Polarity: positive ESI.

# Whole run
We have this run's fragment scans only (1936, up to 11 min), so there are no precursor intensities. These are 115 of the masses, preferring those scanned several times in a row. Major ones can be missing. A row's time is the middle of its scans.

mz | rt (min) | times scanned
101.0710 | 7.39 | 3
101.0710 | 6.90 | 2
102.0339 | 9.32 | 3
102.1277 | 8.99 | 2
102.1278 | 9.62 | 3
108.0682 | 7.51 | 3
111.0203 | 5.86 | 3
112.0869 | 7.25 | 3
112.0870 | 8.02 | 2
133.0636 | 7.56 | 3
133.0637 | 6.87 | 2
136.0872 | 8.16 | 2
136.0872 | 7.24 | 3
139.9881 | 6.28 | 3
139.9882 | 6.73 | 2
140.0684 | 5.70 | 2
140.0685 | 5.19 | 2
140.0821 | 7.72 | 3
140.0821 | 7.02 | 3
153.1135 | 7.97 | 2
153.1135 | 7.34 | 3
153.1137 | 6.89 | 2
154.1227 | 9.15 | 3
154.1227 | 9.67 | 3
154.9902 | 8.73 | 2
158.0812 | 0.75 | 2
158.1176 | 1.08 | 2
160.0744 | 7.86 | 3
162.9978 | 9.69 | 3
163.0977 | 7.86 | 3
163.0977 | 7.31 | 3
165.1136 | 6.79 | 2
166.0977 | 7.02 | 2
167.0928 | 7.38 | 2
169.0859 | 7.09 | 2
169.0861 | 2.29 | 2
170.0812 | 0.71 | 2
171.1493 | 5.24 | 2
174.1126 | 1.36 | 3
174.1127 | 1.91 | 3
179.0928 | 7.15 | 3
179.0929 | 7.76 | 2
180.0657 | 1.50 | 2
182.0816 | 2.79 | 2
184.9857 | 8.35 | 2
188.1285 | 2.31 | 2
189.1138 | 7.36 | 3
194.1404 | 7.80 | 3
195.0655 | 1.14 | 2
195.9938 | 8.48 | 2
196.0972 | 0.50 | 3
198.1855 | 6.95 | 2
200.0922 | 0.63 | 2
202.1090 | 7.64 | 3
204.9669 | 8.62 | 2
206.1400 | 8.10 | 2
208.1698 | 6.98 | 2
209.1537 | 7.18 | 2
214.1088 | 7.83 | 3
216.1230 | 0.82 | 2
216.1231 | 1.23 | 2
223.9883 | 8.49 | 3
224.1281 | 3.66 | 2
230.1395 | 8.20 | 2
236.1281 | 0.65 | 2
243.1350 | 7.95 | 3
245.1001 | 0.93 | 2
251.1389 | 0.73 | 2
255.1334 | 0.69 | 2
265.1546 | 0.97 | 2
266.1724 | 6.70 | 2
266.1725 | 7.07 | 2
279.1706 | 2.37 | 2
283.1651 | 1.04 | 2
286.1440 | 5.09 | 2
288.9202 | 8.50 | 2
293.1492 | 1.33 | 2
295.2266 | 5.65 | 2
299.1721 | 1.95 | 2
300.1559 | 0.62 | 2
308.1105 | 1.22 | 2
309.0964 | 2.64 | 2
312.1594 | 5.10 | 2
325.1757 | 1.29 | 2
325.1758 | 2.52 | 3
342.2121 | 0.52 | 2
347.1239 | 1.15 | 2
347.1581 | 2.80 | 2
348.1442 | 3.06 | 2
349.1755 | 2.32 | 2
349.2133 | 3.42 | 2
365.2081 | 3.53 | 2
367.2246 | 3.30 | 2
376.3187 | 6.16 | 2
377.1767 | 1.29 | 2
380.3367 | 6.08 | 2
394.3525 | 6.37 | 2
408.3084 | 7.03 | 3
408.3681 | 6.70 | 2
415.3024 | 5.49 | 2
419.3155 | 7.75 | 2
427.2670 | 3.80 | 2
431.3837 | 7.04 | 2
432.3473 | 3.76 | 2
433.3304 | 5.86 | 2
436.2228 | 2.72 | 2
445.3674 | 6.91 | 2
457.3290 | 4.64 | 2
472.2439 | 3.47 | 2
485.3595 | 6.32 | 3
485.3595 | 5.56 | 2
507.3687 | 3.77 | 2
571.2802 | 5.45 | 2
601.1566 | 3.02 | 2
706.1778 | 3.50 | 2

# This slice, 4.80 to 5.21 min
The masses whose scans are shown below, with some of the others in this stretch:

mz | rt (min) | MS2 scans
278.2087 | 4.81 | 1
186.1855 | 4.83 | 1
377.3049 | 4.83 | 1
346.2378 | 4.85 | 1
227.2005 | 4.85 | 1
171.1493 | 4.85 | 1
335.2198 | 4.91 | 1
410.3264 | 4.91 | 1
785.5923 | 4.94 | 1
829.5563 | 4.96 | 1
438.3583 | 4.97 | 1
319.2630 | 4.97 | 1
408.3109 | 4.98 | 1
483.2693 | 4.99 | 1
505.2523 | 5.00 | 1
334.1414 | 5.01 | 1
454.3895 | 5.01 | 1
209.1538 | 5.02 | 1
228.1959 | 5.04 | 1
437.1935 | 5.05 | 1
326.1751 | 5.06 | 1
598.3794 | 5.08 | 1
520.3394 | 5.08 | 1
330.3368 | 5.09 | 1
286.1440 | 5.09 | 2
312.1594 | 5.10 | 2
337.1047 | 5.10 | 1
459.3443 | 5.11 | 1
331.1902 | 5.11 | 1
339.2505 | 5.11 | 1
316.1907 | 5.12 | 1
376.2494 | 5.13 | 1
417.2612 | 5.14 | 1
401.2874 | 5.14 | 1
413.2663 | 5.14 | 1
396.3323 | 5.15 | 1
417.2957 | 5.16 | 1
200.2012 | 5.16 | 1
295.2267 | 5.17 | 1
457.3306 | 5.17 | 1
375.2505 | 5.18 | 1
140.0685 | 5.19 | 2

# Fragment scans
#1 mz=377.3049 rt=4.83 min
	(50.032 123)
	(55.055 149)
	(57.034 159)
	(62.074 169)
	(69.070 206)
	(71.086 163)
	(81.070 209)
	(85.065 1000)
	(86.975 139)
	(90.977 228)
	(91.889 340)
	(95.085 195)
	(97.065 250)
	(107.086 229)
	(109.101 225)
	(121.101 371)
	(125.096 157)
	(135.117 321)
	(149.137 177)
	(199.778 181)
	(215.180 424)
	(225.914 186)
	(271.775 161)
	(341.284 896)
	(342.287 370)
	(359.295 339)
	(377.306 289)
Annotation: Ion formula C24H41O3+; adduct and structure open. Estimated probability 0.98.
Annotated peaks:
  377.306: C24H41O3+ precursor
  359.295: C24H39O2+ (loss of H2O)
  341.284: C24H37O+ (loss of 2 H2O)
  215.180: C16H23+
  135.117: C10H15+
  125.096: C8H13O+
  121.101: C9H13+
  109.101: C8H13+
  107.086: C8H11+
  97.065: C6H9O+
  95.085: C7H11+
  85.065: C5H9O+
  81.070: C6H9+
  71.086: C5H11+
  69.070: C5H9+
  57.034: C3H5O+
  55.055: C4H7+

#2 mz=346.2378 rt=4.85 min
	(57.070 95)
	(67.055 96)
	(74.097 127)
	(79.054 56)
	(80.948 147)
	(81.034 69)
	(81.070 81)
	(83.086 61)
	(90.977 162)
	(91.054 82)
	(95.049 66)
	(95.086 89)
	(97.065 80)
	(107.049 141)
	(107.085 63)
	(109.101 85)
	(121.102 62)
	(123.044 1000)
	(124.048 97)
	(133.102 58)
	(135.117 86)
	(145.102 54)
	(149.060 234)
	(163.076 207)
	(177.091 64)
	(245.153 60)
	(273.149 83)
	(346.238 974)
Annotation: C21H32NO3+; most likely C21H31NO3 as [M+H]+. No structure assigned. Estimated probability 0.88.
Structure candidates for C21H31NO3 [M+H]+, most likely first:
  CC(C)CNC(=O)C=CC=CCCCCCCc1ccc(O)c(O)c1 (in silico), p=0.21
  other, p=0.79
Annotated peaks:
  346.238: C21H32NO3+ precursor
  273.149: C17H21O3+ (loss of C4H11N)
  245.153: C16H21O2+
  177.091: C11H13O2+
  163.076: C10H11O2+
  149.060: C9H9O2+
  145.102: C11H13+
  135.117: C10H15+
  133.102: C10H13+
  123.044: C7H7O2+
  121.102: C9H13+
  109.101: C8H13+
  107.085: C8H11+
  107.049: C7H7O+
  97.065: C6H9O+
  95.086: C7H11+
  95.049: C6H7O+
  91.054: C7H7+
  83.086: C6H11+
  81.070: C6H9+
  81.034: C5H5O+
  79.054: C6H7+
  74.097: C4H12N+
  67.055: C5H7+
  57.070: C4H9+

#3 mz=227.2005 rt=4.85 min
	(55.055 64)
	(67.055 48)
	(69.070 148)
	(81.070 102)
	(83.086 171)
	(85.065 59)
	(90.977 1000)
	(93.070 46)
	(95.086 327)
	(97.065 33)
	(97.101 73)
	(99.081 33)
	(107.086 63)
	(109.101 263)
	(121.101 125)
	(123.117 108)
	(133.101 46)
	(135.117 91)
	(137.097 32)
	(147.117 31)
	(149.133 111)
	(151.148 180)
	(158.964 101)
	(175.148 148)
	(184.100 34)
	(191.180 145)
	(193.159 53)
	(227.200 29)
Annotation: C14H27O2+; most likely C14H26O2 as [M+H]+. No structure assigned. Estimated probability 0.97.
Annotated peaks:
  227.200: C14H27O2+ precursor
  193.159: C13H21O+
  191.180: C14H23+ (loss of 2 H2O)
  175.148: C13H19+
  151.148: C11H19+ (loss of C3H8O2)
  149.133: C11H17+
  123.117: C9H15+
  121.101: C9H13+
  109.101: C8H13+
  107.086: C8H11+
  97.101: C7H13+
  95.086: C7H11+
  93.070: C7H9+
  85.065: C5H9O+
  83.086: C6H11+
  81.070: C6H9+
  69.070: C5H9+
  67.055: C5H7+
  55.055: C4H7+

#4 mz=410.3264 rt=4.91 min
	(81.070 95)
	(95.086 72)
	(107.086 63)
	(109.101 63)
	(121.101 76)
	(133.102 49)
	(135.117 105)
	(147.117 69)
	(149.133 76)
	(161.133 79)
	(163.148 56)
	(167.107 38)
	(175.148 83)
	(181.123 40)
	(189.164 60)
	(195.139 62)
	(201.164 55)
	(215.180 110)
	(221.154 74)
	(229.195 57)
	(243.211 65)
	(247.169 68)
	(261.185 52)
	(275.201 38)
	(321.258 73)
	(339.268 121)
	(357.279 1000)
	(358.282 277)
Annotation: Level 2: Deoxycholic acid | C24H40O4 | [M+NH4]+ | C1CC2C3CCC4CC(O)CCC4(C)C3CC(O)C2(C)C1C(C)CCC(=O)O Ambiguous: ChenoDeoxyCholic acid (CC(CCC(=O)O)C1CCC2C3C(O)CC4CC(O)CCC4(C)C3CCC12C) fits too.
Annotated peaks:
  357.279: C24H37O2+ (loss of 2 H2O + NH3)
  339.268: C24H35O+
  321.258: C24H33+
  221.154: C14H21O2+
  215.180: C16H23+
  201.164: C15H21+
  195.139: C12H19O2+
  189.164: C14H21+
  181.123: C11H17O2+
  175.148: C13H19+
  163.148: C12H19+
  161.133: C12H17+
  149.133: C11H17+
  147.117: C11H15+
  135.117: C10H15+
  133.102: C10H13+
  121.101: C9H13+
  109.101: C8H13+
  107.086: C8H11+
  95.086: C7H11+
  81.070: C6H9+

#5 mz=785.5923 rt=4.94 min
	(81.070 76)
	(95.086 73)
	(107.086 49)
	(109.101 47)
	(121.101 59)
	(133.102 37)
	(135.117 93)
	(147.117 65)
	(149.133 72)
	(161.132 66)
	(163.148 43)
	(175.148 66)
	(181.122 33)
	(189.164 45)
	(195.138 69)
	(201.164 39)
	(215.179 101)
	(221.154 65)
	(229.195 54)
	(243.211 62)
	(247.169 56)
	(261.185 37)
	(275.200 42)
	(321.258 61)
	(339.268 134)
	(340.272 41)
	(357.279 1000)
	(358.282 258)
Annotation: Comes out with scan 4, and the two masses fit one molecule, C24H40O4, as [M+NH4]+ there and [2M+H]+ here. So this ion is probably C48H81O8+.
Annotated peaks:
  357.279: C24H37O2+
  339.268: C24H35O+
  321.258: C24H33+
  275.200: C18H27O2+
  247.169: C16H23O2+
  243.211: C18H27+
  229.195: C17H25+
  221.154: C14H21O2+
  215.179: C16H23+
  195.138: C12H19O2+
  189.164: C14H21+
  175.148: C13H19+
  163.148: C12H19+
  161.132: C12H17+
  149.133: C11H17+
  147.117: C11H15+
  135.117: C10H15+
  121.101: C9H13+
  109.101: C8H13+
  107.086: C8H11+
  95.086: C7H11+
  81.070: C6H9+

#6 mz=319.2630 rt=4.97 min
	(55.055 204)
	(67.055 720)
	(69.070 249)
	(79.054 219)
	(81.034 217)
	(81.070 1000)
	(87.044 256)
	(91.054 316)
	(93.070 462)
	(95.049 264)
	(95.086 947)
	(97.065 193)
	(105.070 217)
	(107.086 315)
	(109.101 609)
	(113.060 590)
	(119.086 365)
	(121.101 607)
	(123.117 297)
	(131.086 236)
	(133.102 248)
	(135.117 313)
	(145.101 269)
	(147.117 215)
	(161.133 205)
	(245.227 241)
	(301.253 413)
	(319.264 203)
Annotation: Ion formula C21H35O2+; adduct and structure open. Estimated probability 1.00.
Annotated peaks:
  319.264: C21H35O2+ precursor
  301.253: C21H33O+ (loss of H2O)
  245.227: C18H29+ (loss of C3H6O2)
  161.133: C12H17+
  147.117: C11H15+
  145.101: C11H13+
  135.117: C10H15+
  133.102: C10H13+
  131.086: C10H11+
  123.117: C9H15+
  121.101: C9H13+
  119.086: C9H11+
  113.060: C6H9O2+
  109.101: C8H13+
  107.086: C8H11+
  105.070: C8H9+
  97.065: C6H9O+
  95.086: C7H11+
  95.049: C6H7O+
  93.070: C7H9+
  91.054: C7H7+
  87.044: C4H7O2+
  81.070: C6H9+
  81.034: C5H5O+
  79.054: C6H7+
  69.070: C5H9+
  67.055: C5H7+
  55.055: C4H7+

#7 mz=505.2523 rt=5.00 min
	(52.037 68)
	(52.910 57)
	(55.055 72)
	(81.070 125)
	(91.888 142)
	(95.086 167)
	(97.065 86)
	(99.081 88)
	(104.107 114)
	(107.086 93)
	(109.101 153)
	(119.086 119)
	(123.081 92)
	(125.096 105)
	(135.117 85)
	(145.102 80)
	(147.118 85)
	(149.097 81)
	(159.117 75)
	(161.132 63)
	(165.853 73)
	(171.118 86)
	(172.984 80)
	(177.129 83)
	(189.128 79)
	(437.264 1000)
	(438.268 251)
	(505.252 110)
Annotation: Fragments with one fitting formula: 171.118 C13H15+, 161.132 C12H17+, 159.117 C12H15+, 149.097 C10H13O+, 145.102 C11H13+, 135.117 C10H15+, 125.096 C8H13O+, 123.081 C8H11O+, 119.086 C9H11+, 109.101 C8H13+, 107.086 C8H11+, 104.107 C5H14NO+, 99.081 C6H11O+, 97.065 C6H9O+, 95.086 C7H11+, 81.070 C6H9+, 55.055 C4H7+. Formula: undetermined. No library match.

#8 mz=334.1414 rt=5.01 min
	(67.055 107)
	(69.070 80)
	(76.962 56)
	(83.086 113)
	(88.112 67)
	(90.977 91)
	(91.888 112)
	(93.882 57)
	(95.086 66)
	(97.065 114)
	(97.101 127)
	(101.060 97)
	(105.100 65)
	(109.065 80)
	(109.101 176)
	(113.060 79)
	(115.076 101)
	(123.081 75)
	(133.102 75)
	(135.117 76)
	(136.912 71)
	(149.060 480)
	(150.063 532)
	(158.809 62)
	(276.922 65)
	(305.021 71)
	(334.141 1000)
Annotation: Ion formula C19H21NNaO3+; adduct and structure open. This ion alone may not settle the call. Estimated probability 0.98.
Annotated peaks:
  334.141: C19H21NNaO3+ precursor
  149.060: C9H9O2+
  135.117: C10H15+
  133.102: C10H13+
  123.081: C8H11O+
  115.076: C6H11O2+
  113.060: C6H9O2+
  109.101: C8H13+
  109.065: C7H9O+
  101.060: C5H9O2+
  97.101: C7H13+
  97.065: C6H9O+
  95.086: C7H11+
  88.112: C5H14N+
  83.086: C6H11+
  69.070: C5H9+
  67.055: C5H7+

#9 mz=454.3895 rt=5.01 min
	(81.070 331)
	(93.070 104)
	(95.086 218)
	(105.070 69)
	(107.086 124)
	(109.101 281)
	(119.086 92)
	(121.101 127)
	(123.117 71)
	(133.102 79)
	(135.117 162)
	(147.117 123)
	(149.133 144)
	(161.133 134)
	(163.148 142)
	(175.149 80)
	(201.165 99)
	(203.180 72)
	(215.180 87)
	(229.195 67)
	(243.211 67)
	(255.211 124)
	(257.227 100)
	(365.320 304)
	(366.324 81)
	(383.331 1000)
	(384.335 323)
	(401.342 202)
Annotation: C27H52NO4+; most likely C27H48O4 as [M+NH4]+. No structure assigned. Estimated probability 0.97.
Structure candidates for C27H48O4 [M+NH4]+, most likely first:
  Cholestane-3,7,12,25-tetrol, CC(CCCC(C)(C)O)C1CCC2C3C(O)CC4CC(O)CCC4(C)C3CC(O)C12C, p=0.11
  5beta-cholestane-3alpha,7alpha,12alpha,26-tetrol, CC(CO)CCCC(C)C1CCC2C3C(O)CC4CC(O)CCC4(C)C3CC(O)C12C, p=0.08
  5beta-cholestane-3alpha,7alpha,12alpha,24-tetrol, CC(C)C(O)CCC(C)C1CCC2C3C(O)CC4CC(O)CCC4(C)C3CC(O)C12C, p=0.05
  5beta-Cholestane-3alpha,7alpha,12alpha,23-tetrol, CC(C)CC(O)CC(C)C1CCC2C3C(O)CC4CC(O)CCC4(C)C3CC(O)C12C, p=0.03
  other, p=0.73
Annotated peaks:
  401.342: C27H45O2+ (loss of 2 H2O + NH3)
  383.331: C27H43O+
  365.320: C27H41+
  243.211: C18H27+
  229.195: C17H25+
  215.180: C16H23+
  203.180: C15H23+
  201.165: C15H21+
  175.149: C13H19+
  163.148: C12H19+
  161.133: C12H17+
  149.133: C11H17+
  147.117: C11H15+
  135.117: C10H15+
  133.102: C10H13+
  123.117: C9H15+
  121.101: C9H13+
  119.086: C9H11+
  109.101: C8H13+
  107.086: C8H11+
  105.070: C8H9+
  95.086: C7H11+
  93.070: C7H9+
  81.070: C6H9+

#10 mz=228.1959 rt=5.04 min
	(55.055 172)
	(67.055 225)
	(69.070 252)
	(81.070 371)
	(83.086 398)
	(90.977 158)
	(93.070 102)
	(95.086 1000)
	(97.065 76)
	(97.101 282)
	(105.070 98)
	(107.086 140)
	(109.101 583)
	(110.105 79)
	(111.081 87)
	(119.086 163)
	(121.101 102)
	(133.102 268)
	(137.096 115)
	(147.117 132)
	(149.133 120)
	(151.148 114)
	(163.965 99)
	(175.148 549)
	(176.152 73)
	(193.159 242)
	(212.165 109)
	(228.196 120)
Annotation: Ion formula C13H26NO2+; adduct and structure open. Estimated probability 1.00. Likely class: Fatty Acyls.
Annotated peaks:
  228.196: C13H26NO2+ precursor
  212.165: C12H22NO2+ (loss of CH4)
  193.159: C13H21O+ (loss of H2O + NH3)
  175.148: C13H19+ (loss of 2 H2O + NH3)
  151.148: C11H19+ (loss of C2H7NO2)
  149.133: C11H17+
  147.117: C11H15+
  133.102: C10H13+
  121.101: C9H13+
  119.086: C9H11+
  111.081: C7H11O+
  109.101: C8H13+
  107.086: C8H11+
  105.070: C8H9+
  97.101: C7H13+
  97.065: C6H9O+
  95.086: C7H11+
  93.070: C7H9+
  83.086: C6H11+
  81.070: C6H9+
  69.070: C5H9+
  67.055: C5H7+
  55.055: C4H7+

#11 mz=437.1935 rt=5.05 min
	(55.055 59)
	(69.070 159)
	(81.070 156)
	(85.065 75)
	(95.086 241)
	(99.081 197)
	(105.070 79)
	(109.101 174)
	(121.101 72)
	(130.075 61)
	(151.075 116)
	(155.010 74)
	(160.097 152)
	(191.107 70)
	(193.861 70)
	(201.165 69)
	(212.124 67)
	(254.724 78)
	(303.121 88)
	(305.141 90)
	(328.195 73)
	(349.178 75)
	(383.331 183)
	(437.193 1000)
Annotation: Best ion formula, uncertain: C24H30NaO6+. Estimated probability 0.79.
Annotated peaks:
  437.193: C24H30NaO6+ precursor
  349.178: C21H26NaO3+ (loss of C3H4O3)
  303.121: C15H20NaO5+
  201.165: C15H21+
  191.107: C12H15O2+
  151.075: C9H11O2+
  121.101: C9H13+
  109.101: C8H13+
  105.070: C8H9+
  99.081: C6H11O+
  95.086: C7H11+
  85.065: C5H9O+
  81.070: C6H9+
  69.070: C5H9+
  55.055: C4H7+

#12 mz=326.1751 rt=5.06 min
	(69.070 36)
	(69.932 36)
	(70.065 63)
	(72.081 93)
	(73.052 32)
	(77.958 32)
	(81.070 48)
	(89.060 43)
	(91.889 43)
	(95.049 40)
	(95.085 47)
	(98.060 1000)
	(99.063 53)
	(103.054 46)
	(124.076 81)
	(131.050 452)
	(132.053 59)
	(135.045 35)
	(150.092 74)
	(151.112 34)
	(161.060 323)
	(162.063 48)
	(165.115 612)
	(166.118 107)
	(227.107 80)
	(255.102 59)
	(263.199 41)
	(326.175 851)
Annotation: [M+H]+ of C20H23NO3, probably O=C(C=CC=CCCC=Cc1ccc2c(c1)OCO2)N1CCCC1. Estimated probability 0.71. Likely class: Benzodioxoles.
Structure candidates for C20H23NO3 [M+H]+, most likely first:
  O=C(C=CC=CCCC=Cc1ccc2c(c1)OCO2)N1CCCC1, p=0.71
  other, p=0.29
Annotated peaks:
  326.175: C20H24NO3+ precursor
  255.102: C16H15O3+ (piece *C(=O)C=CC=CCCC=Cc1ccc2c(c1)OCO2)
  227.107: C15H15O2+ (piece *C=CC=CCCC=Cc1ccc2c(c1)OCO2)
  165.115: C10H15NO+•
  161.060: C10H9O2+ (piece *CC=Cc1ccc2c(c1)OCO2)
  150.092: C9H12NO+ (piece *C=CC=CC(=O)N1CCCC1)
  131.050: C9H7O+
  124.076: C7H10NO+ (piece *C=CC(=O)N1CCCC1)
  103.054: C8H7+
  98.060: C5H8NO+ (piece *C(=O)N1CCCC1)
  95.085: C7H11+
  95.049: C6H7O+
  81.070: C6H9+
  72.081: C4H10N+ (piece *N1CCCC1)
  70.065: C4H8N+ pyrrolinium (proline/pyrrolidine immonium)

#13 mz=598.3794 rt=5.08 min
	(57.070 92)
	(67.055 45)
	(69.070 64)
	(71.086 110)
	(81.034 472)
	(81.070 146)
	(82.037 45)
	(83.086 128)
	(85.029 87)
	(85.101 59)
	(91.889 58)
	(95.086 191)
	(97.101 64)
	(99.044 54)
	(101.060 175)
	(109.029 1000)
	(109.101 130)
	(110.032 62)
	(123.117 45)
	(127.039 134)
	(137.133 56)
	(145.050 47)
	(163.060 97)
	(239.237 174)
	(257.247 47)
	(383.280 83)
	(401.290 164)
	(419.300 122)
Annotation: Tentatively alpha,alpha'-Trehalose 6-palmitate, CCCCCCCCCCCCCCCC(=O)OCC1OC(OC2OC(CO)C(O)C(O)C2O)C(O)C(O)C1O or a related isomer (C28H52O12, [M+NH4]+). Estimated probability 0.51.
Structure candidates for C28H52O12 [M+NH4]+, most likely first:
  alpha,alpha'-Trehalose 6-palmitate, CCCCCCCCCCCCCCCC(=O)OCC1OC(OC2OC(CO)C(O)C(O)C2O)C(O)C(O)C1O, p=0.06
  CCCCCCCCCCCCCCCC(=O)OC1C(O)C(O)C(O)C(O)C1OC1OC(CO)C(O)C(O)C1O (in silico), p=0.05
  CCCCCCCCCCCCCCCC(=O)OCC1OC(OC2(CO)OC(CO)C(O)C2O)C(O)C(O)C1O, p=0.05
  CCCCCCCCCCCCCCCC(=O)OCC1OC(OC2C(CO)OC(O)C(O)C2O)C(O)C(O)C1O, p=0.04
  CCCCCCCCCCCCCCCC(=O)OCC1OC(OC2C(O)C(O)C(O)C(O)C2O)C(O)C(O)C1O (in silico), p=0.03
  other, p=0.77
Annotated peaks:
  419.300: C22H43O7+
  401.290: C22H41O6+
  257.247: C16H33O2+
  239.237: C16H31O+
  163.060: C6H11O5+
  145.050: C6H9O4+
  137.133: C10H17+
  127.039: C6H7O3+
  123.117: C9H15+
  109.101: C8H13+
  109.029: C6H5O2+
  101.060: C5H9O2+
  99.044: C5H7O2+
  97.101: C7H13+
  95.086: C7H11+
  85.101: C6H13+
  85.029: C4H5O2+
  83.086: C6H11+
  81.070: C6H9+
  81.034: C5H5O+
  71.086: C5H11+
  69.070: C5H9+
  67.055: C5H7+
  57.070: C4H9+

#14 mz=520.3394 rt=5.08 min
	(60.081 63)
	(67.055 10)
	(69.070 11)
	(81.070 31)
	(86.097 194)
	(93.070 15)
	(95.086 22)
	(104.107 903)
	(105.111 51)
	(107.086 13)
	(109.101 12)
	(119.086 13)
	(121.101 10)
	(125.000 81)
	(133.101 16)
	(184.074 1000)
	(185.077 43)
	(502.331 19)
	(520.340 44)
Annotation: lysophosphatidylcholine; LPC 18:2; C26H50NO7P; [M+H]+.
Annotated peaks:
  520.340: C26H51NO7P+ precursor
  184.074: C5H15NO4P+
  125.000: C2H6O4P+
  104.107: C5H14NO+
  86.097: C5H12N+
  60.081: C3H10N+

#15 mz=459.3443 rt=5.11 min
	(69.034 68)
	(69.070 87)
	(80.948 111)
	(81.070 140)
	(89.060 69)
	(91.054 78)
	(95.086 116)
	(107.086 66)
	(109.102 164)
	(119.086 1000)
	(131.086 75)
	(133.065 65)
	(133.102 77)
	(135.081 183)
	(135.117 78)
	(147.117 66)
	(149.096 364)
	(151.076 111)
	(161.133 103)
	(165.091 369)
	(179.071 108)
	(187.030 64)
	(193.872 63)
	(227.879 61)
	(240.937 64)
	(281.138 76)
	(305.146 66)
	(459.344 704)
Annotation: C27H48NaO4+; most likely C27H48O4 as [M+Na]+. No structure assigned. This ion alone may not settle the call. Estimated probability 0.82.
Annotated peaks:
  459.344: C27H48NaO4+ precursor
  179.071: C10H11O3+
  165.091: C10H13O2+
  161.133: C12H17+
  151.076: C9H11O2+
  149.096: C10H13O+
  147.117: C11H15+
  135.117: C10H15+
  135.081: C9H11O+
  133.102: C10H13+
  133.065: C9H9O+
  131.086: C10H11+
  119.086: C9H11+
  109.102: C8H13+
  107.086: C8H11+
  95.086: C7H11+
  91.054: C7H7+
  81.070: C6H9+
  69.070: C5H9+
  69.034: C4H5O+

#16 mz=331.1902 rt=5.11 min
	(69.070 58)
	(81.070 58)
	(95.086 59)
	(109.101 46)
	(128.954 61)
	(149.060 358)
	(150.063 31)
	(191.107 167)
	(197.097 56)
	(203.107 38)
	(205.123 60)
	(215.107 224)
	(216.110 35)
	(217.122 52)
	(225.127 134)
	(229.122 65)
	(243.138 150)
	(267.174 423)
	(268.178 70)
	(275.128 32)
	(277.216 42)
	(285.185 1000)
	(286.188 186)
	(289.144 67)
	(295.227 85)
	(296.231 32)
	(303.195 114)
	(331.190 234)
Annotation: [M+H]+ of C20H26O4. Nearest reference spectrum carnosol, CC1(C)CCCC23C(=O)OC(CC12)c1cc(C(C)C)c(O)c(O)c13; the fit is partial, so an isomer is as likely.
Annotated peaks:
  331.190: C20H27O4+ precursor
  303.195: C19H27O3+ (loss of CO)
  289.144: C17H21O4+ (loss of C3H6)
  285.185: C19H25O2+ (loss of CH2O2)
  275.128: C16H19O4+ (loss of C4H8)
  267.174: C19H23O+ (loss of CH2O2 + H2O)
  243.138: C16H19O2+ (loss of C4H8O2)
  229.122: C15H17O2+
  225.127: C16H17O+
  217.122: C14H17O2+
  215.107: C14H15O2+
  205.123: C13H17O2+
  203.107: C13H15O2+
  197.097: C14H13O+
  191.107: C12H15O2+

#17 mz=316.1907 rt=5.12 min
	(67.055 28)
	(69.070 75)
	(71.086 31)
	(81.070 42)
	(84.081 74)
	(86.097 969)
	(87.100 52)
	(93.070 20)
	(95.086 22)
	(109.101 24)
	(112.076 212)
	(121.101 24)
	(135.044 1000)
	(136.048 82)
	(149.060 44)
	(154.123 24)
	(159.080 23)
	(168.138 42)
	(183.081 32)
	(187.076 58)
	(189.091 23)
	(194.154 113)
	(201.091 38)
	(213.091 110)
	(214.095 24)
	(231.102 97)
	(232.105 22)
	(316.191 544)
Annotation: Level 3: C19H25NO3 | [M+H]+ | piperettine or isomer | O=C(CCCCC=Cc1ccc2c(c1)OCO2)N1CCCCC1.
Annotated peaks:
  316.191: C19H26NO3+ precursor
  231.102: C14H15O3+ (loss of C5H11N)
  213.091: C14H13O2+
  194.154: C12H20NO+
  189.091: C12H13O2+
  187.076: C12H11O2+
  135.044: C8H7O2+
  112.076: C6H10NO+
  86.097: C5H12N+
  84.081: C5H10N+
  81.070: C6H9+

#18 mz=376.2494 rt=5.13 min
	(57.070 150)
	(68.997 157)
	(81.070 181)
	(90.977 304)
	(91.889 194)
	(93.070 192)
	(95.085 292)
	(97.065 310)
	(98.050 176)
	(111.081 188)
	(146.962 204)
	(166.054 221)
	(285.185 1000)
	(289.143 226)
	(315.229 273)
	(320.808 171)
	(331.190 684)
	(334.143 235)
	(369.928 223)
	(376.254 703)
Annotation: C22H34NO4+; most likely C22H30O4 as [M+NH4]+. No structure assigned. A better scan would help confirm this. Estimated probability 0.73.
Annotated peaks:
  331.190: C20H27O4+ (loss of C2H7N)
  289.143: C17H21O4+ (loss of C5H13N)
  285.185: C19H25O2+ (loss of C3H9NO2)
  111.081: C7H11O+
  97.065: C6H9O+
  95.085: C7H11+
  93.070: C7H9+
  81.070: C6H9+
  68.997: C3HO2+
  57.070: C4H9+

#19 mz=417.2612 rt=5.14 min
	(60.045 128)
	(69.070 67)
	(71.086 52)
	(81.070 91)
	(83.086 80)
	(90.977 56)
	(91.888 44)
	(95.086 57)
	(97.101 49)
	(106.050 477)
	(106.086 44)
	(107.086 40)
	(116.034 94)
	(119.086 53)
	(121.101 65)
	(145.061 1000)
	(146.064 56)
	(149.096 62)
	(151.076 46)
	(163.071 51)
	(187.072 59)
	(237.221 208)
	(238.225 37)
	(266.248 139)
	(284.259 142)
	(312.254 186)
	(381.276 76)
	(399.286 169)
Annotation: Best ion formula, uncertain: C23H38NaO5+. A better scan would help confirm this.

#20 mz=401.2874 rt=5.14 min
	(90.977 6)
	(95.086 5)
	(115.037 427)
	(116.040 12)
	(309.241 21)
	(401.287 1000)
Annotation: Best ion formula, uncertain: C20H42NaO6+. Estimated probability 0.68.
Annotated peaks:
  401.287: C20H42NaO6+ precursor
  309.241: C17H34NaO3+ (loss of C3H8O3)
  115.037: C3H8NaO3+

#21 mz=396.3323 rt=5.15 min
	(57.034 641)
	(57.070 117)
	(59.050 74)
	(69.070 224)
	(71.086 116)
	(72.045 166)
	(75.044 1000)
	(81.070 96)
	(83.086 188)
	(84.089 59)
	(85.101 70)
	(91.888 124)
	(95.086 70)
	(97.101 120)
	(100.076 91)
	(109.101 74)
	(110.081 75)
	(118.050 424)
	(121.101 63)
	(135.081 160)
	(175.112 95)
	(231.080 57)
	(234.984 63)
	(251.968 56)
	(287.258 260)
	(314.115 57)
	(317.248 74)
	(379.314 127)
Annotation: Best ion formula, uncertain: C20H46NO6+. This ion alone may not settle the call. Estimated probability 0.66.
Annotated peaks:
  287.258: C17H35O3+
  175.112: C12H15O+
  135.081: C9H11O+
  121.101: C9H13+
  109.101: C8H13+
  97.101: C7H13+
  95.086: C7H11+
  85.101: C6H13+
  83.086: C6H11+
  81.070: C6H9+
  75.044: C3H7O2+
  71.086: C5H11+
  69.070: C5H9+
  59.050: C3H7O+
  57.070: C4H9+
  57.034: C3H5O+

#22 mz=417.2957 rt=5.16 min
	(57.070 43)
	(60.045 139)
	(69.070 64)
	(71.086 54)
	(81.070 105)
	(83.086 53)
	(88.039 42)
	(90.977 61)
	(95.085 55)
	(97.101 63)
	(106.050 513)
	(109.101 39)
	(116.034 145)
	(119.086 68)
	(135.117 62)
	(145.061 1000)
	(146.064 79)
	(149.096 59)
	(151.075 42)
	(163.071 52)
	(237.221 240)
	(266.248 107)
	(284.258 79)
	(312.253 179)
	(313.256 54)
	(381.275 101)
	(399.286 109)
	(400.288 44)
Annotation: C21H41N2O6+; most likely C21H40N2O6 as [M+H]+. No structure assigned. Estimated probability 0.98.
Structure candidates for C21H40N2O6 [M+H]+, most likely first:
  CCCCCCCCCCCCCC(O)CC(=O)NCC(=O)NC(CO)C(=O)O (in silico), p=0.15
  CC(C)CCCCCCCCCCC(O)CC(=O)NCC(=O)NC(CO)C(=O)O (in silico), p=0.06
  other, p=0.79
Annotated peaks:
  399.286: C21H39N2O5+ (loss of H2O)
  381.275: C21H37N2O4+ (loss of 2 H2O)
  312.253: C18H34NO3+
  284.258: C17H34NO2+
  266.248: C17H32NO+
  237.221: C16H29O+
  163.071: C5H11N2O4+
  151.075: C9H11O2+
  149.096: C10H13O+
  145.061: C5H9N2O3+
  135.117: C10H15+
  119.086: C9H11+
  116.034: C4H6NO3+
  106.050: C3H8NO3+
  97.101: C7H13+
  95.085: C7H11+
  88.039: C3H6NO2+
  83.086: C6H11+
  81.070: C6H9+
  71.086: C5H11+
  69.070: C5H9+
  60.045: C2H6NO+
  57.070: C4H9+

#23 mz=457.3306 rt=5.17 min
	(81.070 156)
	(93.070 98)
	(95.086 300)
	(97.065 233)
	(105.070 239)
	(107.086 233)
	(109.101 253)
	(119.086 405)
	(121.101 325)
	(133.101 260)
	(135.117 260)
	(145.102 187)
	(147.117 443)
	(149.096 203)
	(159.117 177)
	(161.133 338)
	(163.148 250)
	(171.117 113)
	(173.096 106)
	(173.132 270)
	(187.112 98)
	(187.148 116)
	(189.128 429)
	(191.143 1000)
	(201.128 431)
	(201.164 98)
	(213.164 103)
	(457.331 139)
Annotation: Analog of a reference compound (CC(C(O)C=CC(C)(C)O)C1CCC2(C)C3C(=O)C=C4C(CCC(O)C4(C)C)C3(C)CCC12C); mass difference -16.0313, -CH4. Ion C29H45O4+, neutral C29H44O4. The formula is firmer than the structure.
Annotated peaks:
  457.331: C29H45O4+ precursor
  213.164: C16H21+
  201.164: C15H21+
  201.128: C14H17O+
  189.128: C13H17O+
  187.148: C14H19+
  187.112: C13H15O+
  173.132: C13H17+
  173.096: C12H13O+
  171.117: C13H15+
  163.148: C12H19+
  161.133: C12H17+
  159.117: C12H15+
  149.096: C10H13O+
  147.117: C11H15+
  145.102: C11H13+
  135.117: C10H15+
  133.101: C10H13+
  121.101: C9H13+
  119.086: C9H11+
  109.101: C8H13+
  107.086: C8H11+
  105.070: C8H9+
  97.065: C6H9O+
  95.086: C7H11+
  93.070: C7H9+
  81.070: C6H9+

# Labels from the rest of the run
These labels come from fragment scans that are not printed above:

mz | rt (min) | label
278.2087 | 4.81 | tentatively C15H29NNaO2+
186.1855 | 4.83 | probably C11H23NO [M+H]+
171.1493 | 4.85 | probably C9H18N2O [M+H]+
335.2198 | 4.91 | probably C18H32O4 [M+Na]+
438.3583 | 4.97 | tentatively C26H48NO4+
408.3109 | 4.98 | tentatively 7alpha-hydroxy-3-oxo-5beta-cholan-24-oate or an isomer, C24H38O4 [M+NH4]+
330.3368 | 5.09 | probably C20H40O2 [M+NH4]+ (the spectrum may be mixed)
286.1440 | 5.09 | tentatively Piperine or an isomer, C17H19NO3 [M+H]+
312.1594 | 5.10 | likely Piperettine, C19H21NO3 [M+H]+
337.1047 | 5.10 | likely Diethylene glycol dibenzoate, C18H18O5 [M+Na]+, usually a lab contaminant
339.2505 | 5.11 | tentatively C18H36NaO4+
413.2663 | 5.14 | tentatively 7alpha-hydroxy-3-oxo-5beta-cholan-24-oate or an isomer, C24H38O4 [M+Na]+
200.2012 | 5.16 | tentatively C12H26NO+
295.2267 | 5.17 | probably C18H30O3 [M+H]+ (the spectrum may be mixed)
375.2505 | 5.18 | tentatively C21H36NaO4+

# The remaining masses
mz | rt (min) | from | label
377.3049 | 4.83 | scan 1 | C24H41O3+
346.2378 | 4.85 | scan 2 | probably C21H31NO3 [M+H]+
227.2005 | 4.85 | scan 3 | probably C14H26O2 [M+H]+
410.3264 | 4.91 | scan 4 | putatively Deoxycholic acid or an isomer, C24H40O4 [M+NH4]+
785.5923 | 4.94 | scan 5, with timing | probably [2M+H]+ of the molecule that gives 410.3264 (putatively Deoxycholic acid or an isomer)
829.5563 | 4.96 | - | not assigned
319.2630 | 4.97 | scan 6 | C21H35O2+
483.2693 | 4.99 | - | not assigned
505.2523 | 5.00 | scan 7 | not assigned
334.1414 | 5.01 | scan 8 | probably C19H21NNaO3+
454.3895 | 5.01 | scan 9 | probably C27H48O4 [M+NH4]+
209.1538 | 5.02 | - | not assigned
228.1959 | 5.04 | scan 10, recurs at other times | C13H26NO2+ (perhaps background, or a peak's tail)
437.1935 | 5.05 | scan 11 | tentatively C24H30NaO6+
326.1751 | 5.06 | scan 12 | likely O=C(C=CC=CCCC=Cc1ccc2c(c1)OCO2)N1CCCC1, C20H23NO3 [M+H]+
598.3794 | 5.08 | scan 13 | tentatively alpha,alpha'-Trehalose 6-palmitate or an isomer, C28H52O12 [M+NH4]+
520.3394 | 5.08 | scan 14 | LPC 18:2, C26H50NO7P [M+H]+
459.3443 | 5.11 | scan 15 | probably C27H48O4 [M+Na]+
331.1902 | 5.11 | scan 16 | tentatively carnosol or an isomer, C20H26O4 [M+H]+
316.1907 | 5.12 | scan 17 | tentatively piperettine or an isomer, C19H25NO3 [M+H]+
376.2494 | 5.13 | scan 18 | probably C22H30O4 [M+NH4]+
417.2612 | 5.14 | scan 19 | tentatively C23H38NaO5+
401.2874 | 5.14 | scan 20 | tentatively C20H42NaO6+
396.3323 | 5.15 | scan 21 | tentatively C20H46NO6+
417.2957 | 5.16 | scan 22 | probably C21H40N2O6 [M+H]+
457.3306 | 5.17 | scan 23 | C29H45O4+
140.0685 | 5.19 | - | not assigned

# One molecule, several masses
- At 4.91 min, 2 masses probably come from one molecule, putatively Deoxycholic acid or an isomer (C24H40O4): 410.3264 [M+NH4]+ and 785.5923 [2M+H]+.